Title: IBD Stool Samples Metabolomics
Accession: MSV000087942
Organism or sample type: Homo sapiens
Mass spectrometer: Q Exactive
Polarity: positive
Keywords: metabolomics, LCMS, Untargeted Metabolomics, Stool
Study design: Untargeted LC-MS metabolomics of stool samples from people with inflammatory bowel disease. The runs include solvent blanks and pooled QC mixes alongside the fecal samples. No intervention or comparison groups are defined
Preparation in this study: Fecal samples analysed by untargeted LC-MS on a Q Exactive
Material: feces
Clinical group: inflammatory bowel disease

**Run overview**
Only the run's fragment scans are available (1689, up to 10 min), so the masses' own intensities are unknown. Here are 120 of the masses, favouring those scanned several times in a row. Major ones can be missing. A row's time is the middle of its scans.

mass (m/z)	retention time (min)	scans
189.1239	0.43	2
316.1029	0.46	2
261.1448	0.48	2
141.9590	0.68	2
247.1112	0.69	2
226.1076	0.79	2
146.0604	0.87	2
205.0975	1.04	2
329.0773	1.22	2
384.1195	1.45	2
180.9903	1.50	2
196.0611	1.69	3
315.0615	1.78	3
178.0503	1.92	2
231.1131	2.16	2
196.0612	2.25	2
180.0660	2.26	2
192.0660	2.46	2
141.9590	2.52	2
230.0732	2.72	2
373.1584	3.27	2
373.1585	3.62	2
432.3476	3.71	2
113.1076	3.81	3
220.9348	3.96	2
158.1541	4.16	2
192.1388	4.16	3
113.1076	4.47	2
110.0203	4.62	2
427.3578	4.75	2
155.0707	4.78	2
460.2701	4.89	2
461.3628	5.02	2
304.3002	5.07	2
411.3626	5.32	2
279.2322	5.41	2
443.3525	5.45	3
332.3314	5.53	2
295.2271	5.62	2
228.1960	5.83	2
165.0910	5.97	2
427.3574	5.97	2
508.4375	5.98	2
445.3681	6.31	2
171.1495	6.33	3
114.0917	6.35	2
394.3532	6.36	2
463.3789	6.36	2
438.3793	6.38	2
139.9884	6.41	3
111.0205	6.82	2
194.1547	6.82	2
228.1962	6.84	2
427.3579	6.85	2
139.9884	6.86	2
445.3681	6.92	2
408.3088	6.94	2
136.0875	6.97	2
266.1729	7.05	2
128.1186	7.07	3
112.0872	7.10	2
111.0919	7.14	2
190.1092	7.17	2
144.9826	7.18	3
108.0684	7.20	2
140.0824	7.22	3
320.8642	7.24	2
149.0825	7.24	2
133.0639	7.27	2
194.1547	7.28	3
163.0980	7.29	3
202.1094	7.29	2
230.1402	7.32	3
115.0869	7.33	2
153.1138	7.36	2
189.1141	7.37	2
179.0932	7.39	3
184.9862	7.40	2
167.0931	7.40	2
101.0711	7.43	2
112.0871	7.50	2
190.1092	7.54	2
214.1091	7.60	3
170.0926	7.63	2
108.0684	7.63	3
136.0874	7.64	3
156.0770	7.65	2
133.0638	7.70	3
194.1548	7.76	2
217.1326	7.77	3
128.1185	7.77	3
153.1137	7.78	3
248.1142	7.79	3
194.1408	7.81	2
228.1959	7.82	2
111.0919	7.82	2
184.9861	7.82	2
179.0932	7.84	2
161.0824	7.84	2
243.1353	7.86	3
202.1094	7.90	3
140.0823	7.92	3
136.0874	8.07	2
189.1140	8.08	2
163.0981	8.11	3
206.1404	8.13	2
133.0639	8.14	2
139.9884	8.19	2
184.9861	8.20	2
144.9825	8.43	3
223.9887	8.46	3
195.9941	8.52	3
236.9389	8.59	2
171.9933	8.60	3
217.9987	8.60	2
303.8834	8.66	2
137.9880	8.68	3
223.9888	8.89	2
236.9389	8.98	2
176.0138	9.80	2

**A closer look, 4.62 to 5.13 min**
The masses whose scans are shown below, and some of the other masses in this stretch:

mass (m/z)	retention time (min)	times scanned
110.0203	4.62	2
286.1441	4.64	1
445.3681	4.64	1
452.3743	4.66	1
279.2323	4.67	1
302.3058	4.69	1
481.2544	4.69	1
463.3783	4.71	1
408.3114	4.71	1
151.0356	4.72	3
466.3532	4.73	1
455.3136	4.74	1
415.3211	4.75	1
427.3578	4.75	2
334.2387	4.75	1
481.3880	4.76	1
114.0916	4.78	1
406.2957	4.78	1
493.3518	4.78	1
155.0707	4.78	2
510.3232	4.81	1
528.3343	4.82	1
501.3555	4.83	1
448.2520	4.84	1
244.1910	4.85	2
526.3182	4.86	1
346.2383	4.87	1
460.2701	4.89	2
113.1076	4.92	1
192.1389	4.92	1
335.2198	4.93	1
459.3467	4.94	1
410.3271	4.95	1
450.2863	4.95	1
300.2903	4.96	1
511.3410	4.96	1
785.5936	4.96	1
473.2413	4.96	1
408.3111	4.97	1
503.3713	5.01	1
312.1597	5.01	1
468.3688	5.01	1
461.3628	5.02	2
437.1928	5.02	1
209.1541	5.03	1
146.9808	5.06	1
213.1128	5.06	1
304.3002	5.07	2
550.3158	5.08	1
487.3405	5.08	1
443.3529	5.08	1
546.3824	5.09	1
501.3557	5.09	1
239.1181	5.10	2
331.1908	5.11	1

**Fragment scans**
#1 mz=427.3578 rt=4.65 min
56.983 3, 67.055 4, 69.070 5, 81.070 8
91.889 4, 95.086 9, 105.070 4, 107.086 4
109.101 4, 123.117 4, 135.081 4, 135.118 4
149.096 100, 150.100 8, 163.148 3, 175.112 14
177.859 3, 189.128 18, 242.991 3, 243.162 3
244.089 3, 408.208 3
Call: C29H47O2+; most likely C29H46O2 as [M+H]+. No structure assigned. Estimated probability 0.83. Class: Prenol lipids.
Peak formulas, by exact mass: 67.055: C5H7+; 69.070: C5H9+; 81.070: C6H9+; 95.086: C7H11+; 105.070: C8H9+; 107.086: C8H11+; 109.101: C8H13+; 123.117: C9H15+; 135.081: C9H11O+; 149.096: C10H13O+; 175.112: C12H15O+; 189.128: C13H17O+
Structure candidates for C29H46O2 [M+H]+, most likely first: 14% CC(C)=CCCC(C)=CCCC(C)CCCC1(C)CCc2c(C)c(O)c(C)c(C)c2O1; 9% CC(=CCCC1(C)CCc2c(C)cc(C)c(C)c2O1)CCC=C(C)CCCC(C)CO (in silico); 77% something else

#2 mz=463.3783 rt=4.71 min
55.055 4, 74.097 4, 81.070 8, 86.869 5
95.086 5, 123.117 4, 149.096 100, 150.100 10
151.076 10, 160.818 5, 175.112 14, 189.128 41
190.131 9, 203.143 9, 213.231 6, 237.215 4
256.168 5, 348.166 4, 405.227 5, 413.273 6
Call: C29H51O4+; most likely C29H50O4 as [M+H]+. No structure assigned. Estimated probability 0.82.
Peak formulas, by exact mass: 81.070: C6H9+; 95.086: C7H11+; 123.117: C9H15+; 149.096: C10H13O+; 151.076: C9H11O2+; 175.112: C12H15O+; 189.128: C13H17O+; 203.143: C14H19O+

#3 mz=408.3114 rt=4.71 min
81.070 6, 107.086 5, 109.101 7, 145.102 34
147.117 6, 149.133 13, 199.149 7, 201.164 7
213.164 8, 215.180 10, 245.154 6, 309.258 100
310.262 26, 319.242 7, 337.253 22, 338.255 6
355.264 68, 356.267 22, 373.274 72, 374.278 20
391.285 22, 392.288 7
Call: Formula C24H38O4, ion [M+NH4]+. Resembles 12-Ketolithocholic acid (CC(CCC(=O)O)C1CCC2C3CCC4CC(O)CCC4(C)C3CC(=O)C12C) but not peak for peak; possibly an isomer. (Lipids and lipid-like molecules > Steroids and steroid derivatives).
Peak formulas, by exact mass: 81.070: C6H9+; 107.086: C8H11+; 109.101: C8H13+; 145.102: C11H13+; 147.117: C11H15+; 149.133: C11H17+; 199.149: C15H19+; 201.164: C15H21+; 213.164: C16H21+; 215.180: C16H23+ loss of C8H19NO4; 309.258: C23H33+; 337.253: C24H33O+; 355.264: C24H35O2+ loss of 2 H2O + NH3; 373.274: C24H37O3+ loss of H2O + NH3; 391.285: C24H39O4+ loss of NH3

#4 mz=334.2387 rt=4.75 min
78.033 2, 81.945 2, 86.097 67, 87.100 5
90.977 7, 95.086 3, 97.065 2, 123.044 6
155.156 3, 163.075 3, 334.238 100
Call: C20H32NO3+; most likely C20H31NO3 as [M+H]+. No structure assigned. Estimated probability 0.94. Class: Piperidines.
Peak formulas, by exact mass: 86.097: C5H12N+; 95.086: C7H11+; 123.044: C7H7O2+; 163.075: C10H11O2+ loss of C10H21NO; 334.238: C20H32NO3+ precursor
Structure candidates for C20H31NO3 [M+H]+, most likely first: 22% O=C(CCCCCCCCc1ccc(O)c(O)c1)N1CCCCC1 (in silico); 78% something else

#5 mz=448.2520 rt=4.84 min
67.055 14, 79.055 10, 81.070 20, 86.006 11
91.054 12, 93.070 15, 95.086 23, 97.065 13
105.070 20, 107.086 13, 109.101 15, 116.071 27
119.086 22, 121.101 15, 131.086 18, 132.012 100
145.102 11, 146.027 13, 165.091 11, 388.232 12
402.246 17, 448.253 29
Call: Ion formula probably C25H38NO4S+. Estimated probability 0.83.
Peak formulas, by exact mass: 67.055: C5H7+; 79.055: C6H7+; 81.070: C6H9+; 86.006: C3H4NS+; 91.054: C7H7+; 93.070: C7H9+; 95.086: C7H11+; 97.065: C6H9O+; 105.070: C8H9+; 107.086: C8H11+; 109.101: C8H13+; 116.071: C5H10NO2+; 119.086: C9H11+; 121.101: C9H13+; 131.086: C10H11+; 132.012: C4H6NO2S+; 145.102: C11H13+; 146.027: C5H8NO2S+; 165.091: C10H13O2+; 388.232: C23H34NO2S+ loss of C2H4O2; 402.246: C24H36NO2S+ loss of CH2O2; 448.253: C25H38NO4S+ precursor

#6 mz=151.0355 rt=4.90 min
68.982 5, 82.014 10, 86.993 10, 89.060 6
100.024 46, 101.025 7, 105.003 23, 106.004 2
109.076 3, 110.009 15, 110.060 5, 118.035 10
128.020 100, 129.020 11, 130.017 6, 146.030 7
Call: Probably not a sample metabolite as such: magnesium adduct ion, MgC5H7N2O2+. Estimated probability 0.79.

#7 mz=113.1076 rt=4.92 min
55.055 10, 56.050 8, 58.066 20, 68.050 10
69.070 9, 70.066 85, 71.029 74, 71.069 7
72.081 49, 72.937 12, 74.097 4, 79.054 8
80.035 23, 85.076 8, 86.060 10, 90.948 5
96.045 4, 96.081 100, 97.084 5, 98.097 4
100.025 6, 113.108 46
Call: The ion is C6H13N2+. Estimated probability 1.00.
Peak formulas, by exact mass: 55.055: C4H7+ loss of C2H6N2; 56.050: C3H6N+ loss of C3H7N; 58.066: C3H8N+ loss of C3H5N; 68.050: C4H6N+ loss of C2H7N; 69.070: C5H9+ loss of CH4N2; 70.066: C4H8N+ loss of C2H5N; 72.081: C4H10N+ loss of C2H3N; 85.076: C4H9N2+ loss of C2H4; 96.081: C6H10N+ loss of NH3; 113.108: C6H13N2+ precursor

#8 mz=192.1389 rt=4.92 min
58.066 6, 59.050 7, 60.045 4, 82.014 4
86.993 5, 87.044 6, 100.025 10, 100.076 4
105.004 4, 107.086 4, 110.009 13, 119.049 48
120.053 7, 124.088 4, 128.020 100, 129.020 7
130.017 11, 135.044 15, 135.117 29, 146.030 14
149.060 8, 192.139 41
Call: Ion formula probably C12H18NO+. Much of the strong signal is not assigned to this ion.

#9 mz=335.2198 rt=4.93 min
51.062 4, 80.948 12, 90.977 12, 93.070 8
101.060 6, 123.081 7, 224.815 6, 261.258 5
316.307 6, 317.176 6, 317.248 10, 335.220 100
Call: Ion formula probably C18H32NaO4+. This scan alone may not settle the call.

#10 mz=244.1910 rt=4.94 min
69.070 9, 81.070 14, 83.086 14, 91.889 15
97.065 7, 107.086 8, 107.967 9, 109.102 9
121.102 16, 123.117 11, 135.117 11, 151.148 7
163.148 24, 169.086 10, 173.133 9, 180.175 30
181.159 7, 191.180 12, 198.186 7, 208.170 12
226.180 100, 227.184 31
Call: C13H26NO3+; most likely C13H25NO3 as [M+H]+. No structure assigned. Estimated probability 0.93. Class: Fatty Acyls.
Peak formulas, by exact mass: 69.070: C5H9+ loss of C8H17NO3; 81.070: C6H9+ loss of C7H17NO3; 83.086: C6H11+ loss of C7H15NO3; 97.065: C6H9O+ loss of C7H17NO2; 107.086: C8H11+; 109.102: C8H13+ loss of C5H13NO3; 121.102: C9H13+; 123.117: C9H15+ loss of C4H11NO3; 135.117: C10H15+; 151.148: C11H19+ loss of C2H7NO3; 163.148: C12H19+; 173.133: C13H17+; 180.175: C12H22N+ loss of CH2O2 + H2O; 181.159: C12H21O+ loss of CH5NO2; 198.186: C12H24NO+ loss of CH2O2; 208.170: C13H22NO+ loss of 2 H2O; 226.180: C13H24NO2+ loss of H2O
Structure candidates for C13H25NO3 [M+H]+, most likely first: 21% 13-amino-13-oxotridecanoic acid, NC(=O)CCCCCCCCCCCC(=O)O (in silico); 79% something else

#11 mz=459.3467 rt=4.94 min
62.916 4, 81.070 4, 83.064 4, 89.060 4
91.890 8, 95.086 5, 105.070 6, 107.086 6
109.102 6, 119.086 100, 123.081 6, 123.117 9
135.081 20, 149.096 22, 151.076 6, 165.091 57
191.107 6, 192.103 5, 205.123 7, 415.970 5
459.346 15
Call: Ion formula probably C29H47O4+. Estimated probability 0.90. Class: Prenol lipids. This scan alone may not settle the call.
Peak formulas, by exact mass: 81.070: C6H9+; 95.086: C7H11+; 105.070: C8H9+; 107.086: C8H11+; 109.102: C8H13+; 119.086: C9H11+; 123.081: C8H11O+; 123.117: C9H15+; 135.081: C9H11O+; 149.096: C10H13O+; 151.076: C9H11O2+; 165.091: C10H13O2+; 191.107: C12H15O2+; 205.123: C13H17O2+; 459.346: C29H47O4+ precursor
Structure candidates for C29H46O4 [M+H]+, most likely first: 8% CC(=CCCC(C)CCCC(C)CCCC1(C)CCc2c(C)c(O)c(C)c(C)c2O1)C(=O)O (in silico); 5% Cc1c(C)c2c(c(C=O)c1O)CCC(C)(C(=O)CCC(C)CCCC(C)CCCC(C)C)O2; 87% something else

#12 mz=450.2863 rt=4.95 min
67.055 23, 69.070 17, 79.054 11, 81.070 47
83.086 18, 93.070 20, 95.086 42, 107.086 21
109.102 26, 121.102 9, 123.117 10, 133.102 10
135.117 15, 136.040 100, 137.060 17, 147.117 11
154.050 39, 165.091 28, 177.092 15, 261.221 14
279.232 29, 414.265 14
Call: C25H40NO6+; most likely C25H39NO6 as [M+H]+. No structure assigned. Estimated probability 0.94.
Peak formulas, by exact mass: 67.055: C5H7+; 69.070: C5H9+; 79.054: C6H7+; 81.070: C6H9+; 83.086: C6H11+; 93.070: C7H9+; 95.086: C7H11+; 107.086: C8H11+; 109.102: C8H13+; 121.102: C9H13+; 123.117: C9H15+; 133.102: C10H13+; 135.117: C10H15+; 136.040: C7H6NO2+; 137.060: C8H9O2+; 147.117: C11H15+; 154.050: C7H8NO3+; 165.091: C10H13O2+; 177.092: C11H13O2+; 261.221: C18H29O+ loss of C7H11NO5; 279.232: C18H31O2+ loss of C7H9NO4; 414.265: C25H36NO4+ loss of 2 H2O

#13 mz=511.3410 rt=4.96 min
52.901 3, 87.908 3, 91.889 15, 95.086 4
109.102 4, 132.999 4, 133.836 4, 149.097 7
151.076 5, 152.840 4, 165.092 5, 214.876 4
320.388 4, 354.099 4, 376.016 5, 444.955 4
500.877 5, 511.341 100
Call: By mass alone: 165.092 C10H13O2+, 151.076 C9H11O2+, 149.097 C10H13O+, 95.086 C7H11+.

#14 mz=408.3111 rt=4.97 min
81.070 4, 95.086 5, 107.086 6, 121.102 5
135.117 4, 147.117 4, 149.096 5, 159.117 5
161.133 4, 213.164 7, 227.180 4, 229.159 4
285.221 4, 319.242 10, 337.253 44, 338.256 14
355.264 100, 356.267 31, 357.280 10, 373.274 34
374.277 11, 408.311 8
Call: [M+NH4]+ of C24H38O4; a weak lead is 7alpha-hydroxy-3-oxo-5beta-cholan-24-oate, CC(CCC(=O)O)C1CCC2C3C(O)CC4CC(=O)CCC4(C)C3CCC12C or something close to it. Estimated probability 0.69. Class: Steroids and steroid derivatives.
Peak formulas, by exact mass: 81.070: C6H9+; 95.086: C7H11+; 107.086: C8H11+; 121.102: C9H13+; 135.117: C10H15+; 147.117: C11H15+; 149.096: C10H13O+; 159.117: C12H15+; 213.164: C16H21+; 319.242: C24H31+; 337.253: C24H33O+; 355.264: C24H35O2+ loss of 2 H2O + NH3; 373.274: C24H37O3+ loss of H2O + NH3; 408.311: C24H42NO4+ precursor
Structure candidates for C24H38O4 [M+NH4]+, most likely first: 42% 7alpha-hydroxy-3-oxo-5beta-cholan-24-oate, CC(CCC(=O)O)C1CCC2C3C(O)CC4CC(=O)CCC4(C)C3CCC12C; 24% 12alpha-hydroxy-3-oxo-5beta-cholan-24-oate, CC(CCC(=O)O)C1CCC2C3CCC4CC(=O)CCC4(C)C3CC(O)C12C; 6% 3beta-Hydroxy-11-oxo-5beta-cholan-24-oic Acid, CC(CCC(=O)O)C1CCC2C3CCC4CC(O)CCC4(C)C3C(=O)CC12C; 5% CC(CCC(=O)O)C1CCC2C3CC(=O)C4CC(O)CCC4(C)C3CCC12C; 23% something else

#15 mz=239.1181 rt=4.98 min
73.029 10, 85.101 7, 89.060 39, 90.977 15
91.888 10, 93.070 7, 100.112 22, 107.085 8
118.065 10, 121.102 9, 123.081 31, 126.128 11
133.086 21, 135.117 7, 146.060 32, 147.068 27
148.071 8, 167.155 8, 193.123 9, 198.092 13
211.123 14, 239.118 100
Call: Ion formula probably C15H15N2O+. This scan alone may not settle the call.

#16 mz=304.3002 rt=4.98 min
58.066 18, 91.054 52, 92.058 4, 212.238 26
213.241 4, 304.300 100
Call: The ion is C21H38N+. Estimated probability 1.00. Class: Benzene and substituted derivatives.
Peak formulas, by exact mass: 58.066: C3H8N+; 91.054: C7H7+; 212.238: C14H30N+ loss of C7H8; 304.300: C21H38N+ precursor

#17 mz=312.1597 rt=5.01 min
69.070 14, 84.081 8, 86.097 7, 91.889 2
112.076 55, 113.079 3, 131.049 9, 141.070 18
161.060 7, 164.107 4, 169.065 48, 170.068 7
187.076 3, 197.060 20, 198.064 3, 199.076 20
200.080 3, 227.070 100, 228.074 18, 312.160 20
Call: [M+H]+ of C19H21NO3, probably Piperettine, O=C(C=CC=CC=Cc1ccc2c(c1)OCO2)N1CCCCC1. Estimated probability 0.72. Class: Benzodioxoles.
Peak formulas, by exact mass: 69.070: C5H9+; 84.081: C5H10N+ tetrahydropyridinium (piperidine type); 86.097: C5H12N+ (piece *N1CCCCC1); 112.076: C6H10NO+ (piece *C(=O)N1CCCCC1); 131.049: C9H7O+ loss of C10H15NO2; 141.070: C11H9+ loss of C8H13NO3; 161.060: C10H9O2+ loss of C9H13NO; 164.107: C10H14NO+ (piece *C=CC=CC(=O)N1CCCCC1); 169.065: C12H9O+ loss of C7H13NO2; 197.060: C13H9O2+ loss of C6H13NO; 199.076: C13H11O2+ (piece *C=CC=CC=Cc1ccc2c(c1)OCO2); 227.070: C14H11O3+ (piece *C(=O)C=CC=CC=Cc1ccc2c(c1)OCO2); 312.160: C19H22NO3+ precursor
Structure candidates for C19H21NO3 [M+H]+, most likely first: 72% Piperettine, O=C(C=CC=CC=Cc1ccc2c(c1)OCO2)N1CCCCC1; 28% something else

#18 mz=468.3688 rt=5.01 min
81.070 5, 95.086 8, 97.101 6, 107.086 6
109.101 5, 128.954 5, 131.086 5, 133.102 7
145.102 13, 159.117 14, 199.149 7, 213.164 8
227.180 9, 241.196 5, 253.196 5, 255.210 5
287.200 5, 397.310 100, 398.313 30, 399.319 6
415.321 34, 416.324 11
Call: [M+NH4]+ of C27H46O5, probably trihydroxycholestanoic acid, CC(CCCC(C)C1CCC2C3C(O)CC4CC(O)CCC4(C)C3CC(O)C12C)C(=O)O. Estimated probability 0.75. Class: Steroids and steroid derivatives.
Peak formulas, by exact mass: 81.070: C6H9+; 95.086: C7H11+; 97.101: C7H13+; 107.086: C8H11+; 109.101: C8H13+; 131.086: C10H11+; 133.102: C10H13+; 145.102: C11H13+; 159.117: C12H15+; 199.149: C15H19+; 213.164: C16H21+; 227.180: C17H23+; 241.196: C18H25+; 253.196: C19H25+; 397.310: C27H41O2+; 415.321: C27H43O3+ loss of 2 H2O + NH3
Structure candidates for C27H46O5 [M+NH4]+, most likely first: 75% trihydroxycholestanoic acid, CC(CCCC(C)C1CCC2C3C(O)CC4CC(O)CCC4(C)C3CC(O)C12C)C(=O)O; 3% CC(CCCC(C)C1CC(O)C2C3C(O)CC4CC(O)CCC4(C)C3CCC12C)C(=O)O; 22% something else

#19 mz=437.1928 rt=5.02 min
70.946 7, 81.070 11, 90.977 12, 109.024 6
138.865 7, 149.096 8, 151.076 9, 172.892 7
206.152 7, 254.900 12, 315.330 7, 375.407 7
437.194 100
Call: Ion formula probably C24H30NaO6+. This scan alone may not settle the call.

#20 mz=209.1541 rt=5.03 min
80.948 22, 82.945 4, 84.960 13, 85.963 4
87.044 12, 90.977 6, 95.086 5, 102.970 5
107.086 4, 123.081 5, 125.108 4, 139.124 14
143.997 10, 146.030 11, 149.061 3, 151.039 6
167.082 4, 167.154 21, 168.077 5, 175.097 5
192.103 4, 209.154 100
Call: Ion formula probably C13H21O2+. This scan alone may not settle the call.

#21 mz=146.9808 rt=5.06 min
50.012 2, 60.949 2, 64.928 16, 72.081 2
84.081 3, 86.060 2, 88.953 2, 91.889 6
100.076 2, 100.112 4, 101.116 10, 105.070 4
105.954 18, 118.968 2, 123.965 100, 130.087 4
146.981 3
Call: Reads as inorganic or metal-containing ion. Estimated probability 0.80.

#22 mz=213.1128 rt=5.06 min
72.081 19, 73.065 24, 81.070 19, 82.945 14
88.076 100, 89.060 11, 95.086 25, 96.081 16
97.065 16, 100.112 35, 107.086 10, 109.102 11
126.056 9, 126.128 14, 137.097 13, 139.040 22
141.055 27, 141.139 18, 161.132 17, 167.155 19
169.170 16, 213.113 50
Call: Ion formula probably C11H17O4+. This scan alone may not settle the call. Much of the strong signal is not assigned to this ion.

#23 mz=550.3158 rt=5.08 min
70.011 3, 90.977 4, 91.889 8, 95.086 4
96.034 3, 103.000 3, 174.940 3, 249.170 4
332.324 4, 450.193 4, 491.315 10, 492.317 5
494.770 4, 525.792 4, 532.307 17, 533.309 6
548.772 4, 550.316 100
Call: Ion formula probably C31H45NNaO6+. This scan alone may not settle the call.

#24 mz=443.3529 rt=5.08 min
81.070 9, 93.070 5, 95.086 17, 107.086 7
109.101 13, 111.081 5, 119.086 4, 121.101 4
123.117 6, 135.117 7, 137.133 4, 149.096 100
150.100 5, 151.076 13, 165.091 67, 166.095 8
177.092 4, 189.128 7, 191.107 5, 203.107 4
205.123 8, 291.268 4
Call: The ion is C29H47O3+. Estimated probability 0.99. Class: Prenol lipids.
Peak formulas, by exact mass: 81.070: C6H9+; 93.070: C7H9+; 95.086: C7H11+; 107.086: C8H11+; 109.101: C8H13+; 111.081: C7H11O+; 119.086: C9H11+; 121.101: C9H13+; 123.117: C9H15+; 135.117: C10H15+; 149.096: C10H13O+; 151.076: C9H11O2+; 165.091: C10H13O2+; 189.128: C13H17O+; 191.107: C12H15O2+; 203.107: C13H15O2+; 205.123: C13H17O2+; 291.268: C20H35O+ loss of C9H12O2

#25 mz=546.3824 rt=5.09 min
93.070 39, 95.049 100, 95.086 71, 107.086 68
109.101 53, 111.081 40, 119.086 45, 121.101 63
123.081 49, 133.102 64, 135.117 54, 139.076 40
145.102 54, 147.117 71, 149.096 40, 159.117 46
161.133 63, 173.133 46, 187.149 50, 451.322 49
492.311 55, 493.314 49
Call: By mass alone: 173.133 C13H17+, 161.133 C12H17+, 159.117 C12H15+, 149.096 C10H13O+, 147.117 C11H15+, 145.102 C11H13+, 139.076 C8H11O2+, 135.117 C10H15+, 133.102 C10H13+, 123.081 C8H11O+, 121.101 C9H13+, 119.086 C9H11+, 111.081 C7H11O+, 109.101 C8H13+, 107.086 C8H11+, 95.086 C7H11+, 95.049 C6H7O+, 93.070 C7H9+. Tentative formulas, best first: C29H56NO6S+ 0.16.

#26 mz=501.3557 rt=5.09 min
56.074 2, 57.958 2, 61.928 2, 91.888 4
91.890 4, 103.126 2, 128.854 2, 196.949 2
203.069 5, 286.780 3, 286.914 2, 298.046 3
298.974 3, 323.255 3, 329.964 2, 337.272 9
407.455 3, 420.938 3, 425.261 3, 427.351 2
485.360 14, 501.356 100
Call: The ion is C29H50NaO5+. This ion alone may not settle the call.

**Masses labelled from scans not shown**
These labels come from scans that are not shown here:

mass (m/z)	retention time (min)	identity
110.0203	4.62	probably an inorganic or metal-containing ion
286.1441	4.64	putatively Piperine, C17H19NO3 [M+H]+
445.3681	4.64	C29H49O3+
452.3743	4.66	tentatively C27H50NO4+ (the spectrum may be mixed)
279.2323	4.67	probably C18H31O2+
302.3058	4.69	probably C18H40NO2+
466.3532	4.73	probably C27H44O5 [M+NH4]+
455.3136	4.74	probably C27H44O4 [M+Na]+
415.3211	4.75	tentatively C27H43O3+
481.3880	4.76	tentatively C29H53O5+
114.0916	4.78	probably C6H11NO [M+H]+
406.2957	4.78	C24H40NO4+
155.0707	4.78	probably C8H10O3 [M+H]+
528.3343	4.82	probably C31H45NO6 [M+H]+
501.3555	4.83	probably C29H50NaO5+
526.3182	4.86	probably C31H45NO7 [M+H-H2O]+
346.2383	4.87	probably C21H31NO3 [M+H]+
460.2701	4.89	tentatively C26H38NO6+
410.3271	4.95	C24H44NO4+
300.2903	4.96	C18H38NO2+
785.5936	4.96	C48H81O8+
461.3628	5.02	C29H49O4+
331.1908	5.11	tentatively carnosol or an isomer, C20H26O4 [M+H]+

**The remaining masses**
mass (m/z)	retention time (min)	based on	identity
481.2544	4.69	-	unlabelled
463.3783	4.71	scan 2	probably C29H50O4 [M+H]+
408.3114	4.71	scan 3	tentatively 12-Ketolithocholic acid or an isomer, C24H38O4 [M+NH4]+
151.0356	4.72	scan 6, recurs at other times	probably a magnesium adduct ion (perhaps background, or a peak's tail)
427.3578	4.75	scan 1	probably C29H46O2 [M+H]+
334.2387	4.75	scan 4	probably C20H31NO3 [M+H]+
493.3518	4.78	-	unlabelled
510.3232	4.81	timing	probably [M+H-H2O]+ of the molecule that gives 528.3343 (C31H45NO6)
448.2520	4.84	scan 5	tentatively C25H38NO4S+
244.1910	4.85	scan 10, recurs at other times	probably C13H25NO3 [M+H]+ (perhaps background, or a peak's tail)
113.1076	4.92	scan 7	C6H13N2+
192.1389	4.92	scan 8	tentatively C12H18NO+ (the spectrum may be mixed)
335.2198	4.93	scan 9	tentatively C18H32NaO4+
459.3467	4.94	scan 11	tentatively C29H47O4+
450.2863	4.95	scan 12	probably C25H39NO6 [M+H]+
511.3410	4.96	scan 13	unlabelled
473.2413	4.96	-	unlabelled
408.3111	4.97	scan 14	tentatively 7alpha-hydroxy-3-oxo-5beta-cholan-24-oate or an isomer, C24H38O4 [M+NH4]+
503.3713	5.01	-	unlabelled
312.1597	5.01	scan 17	likely Piperettine, C19H21NO3 [M+H]+
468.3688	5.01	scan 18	likely trihydroxycholestanoic acid, C27H46O5 [M+NH4]+
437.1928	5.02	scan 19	tentatively C24H30NaO6+
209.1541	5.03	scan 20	tentatively C13H21O2+
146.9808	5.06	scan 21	probably an inorganic or metal-containing ion
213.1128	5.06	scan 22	tentatively C11H17O4+ (the spectrum may be mixed)
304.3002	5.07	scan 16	C21H38N+
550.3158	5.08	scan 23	tentatively C31H45NNaO6+
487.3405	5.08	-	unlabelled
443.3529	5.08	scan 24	C29H47O3+
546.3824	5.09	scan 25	unlabelled
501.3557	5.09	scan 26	probably C29H50NaO5+
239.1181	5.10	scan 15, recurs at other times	tentatively C15H15N2O+ (perhaps background, or a peak's tail)

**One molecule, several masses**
- At 4.82 min, 2 masses probably come from one molecule, C31H45NO6: 528.3343 [M+H]+ and 510.3232 [M+H-H2O]+.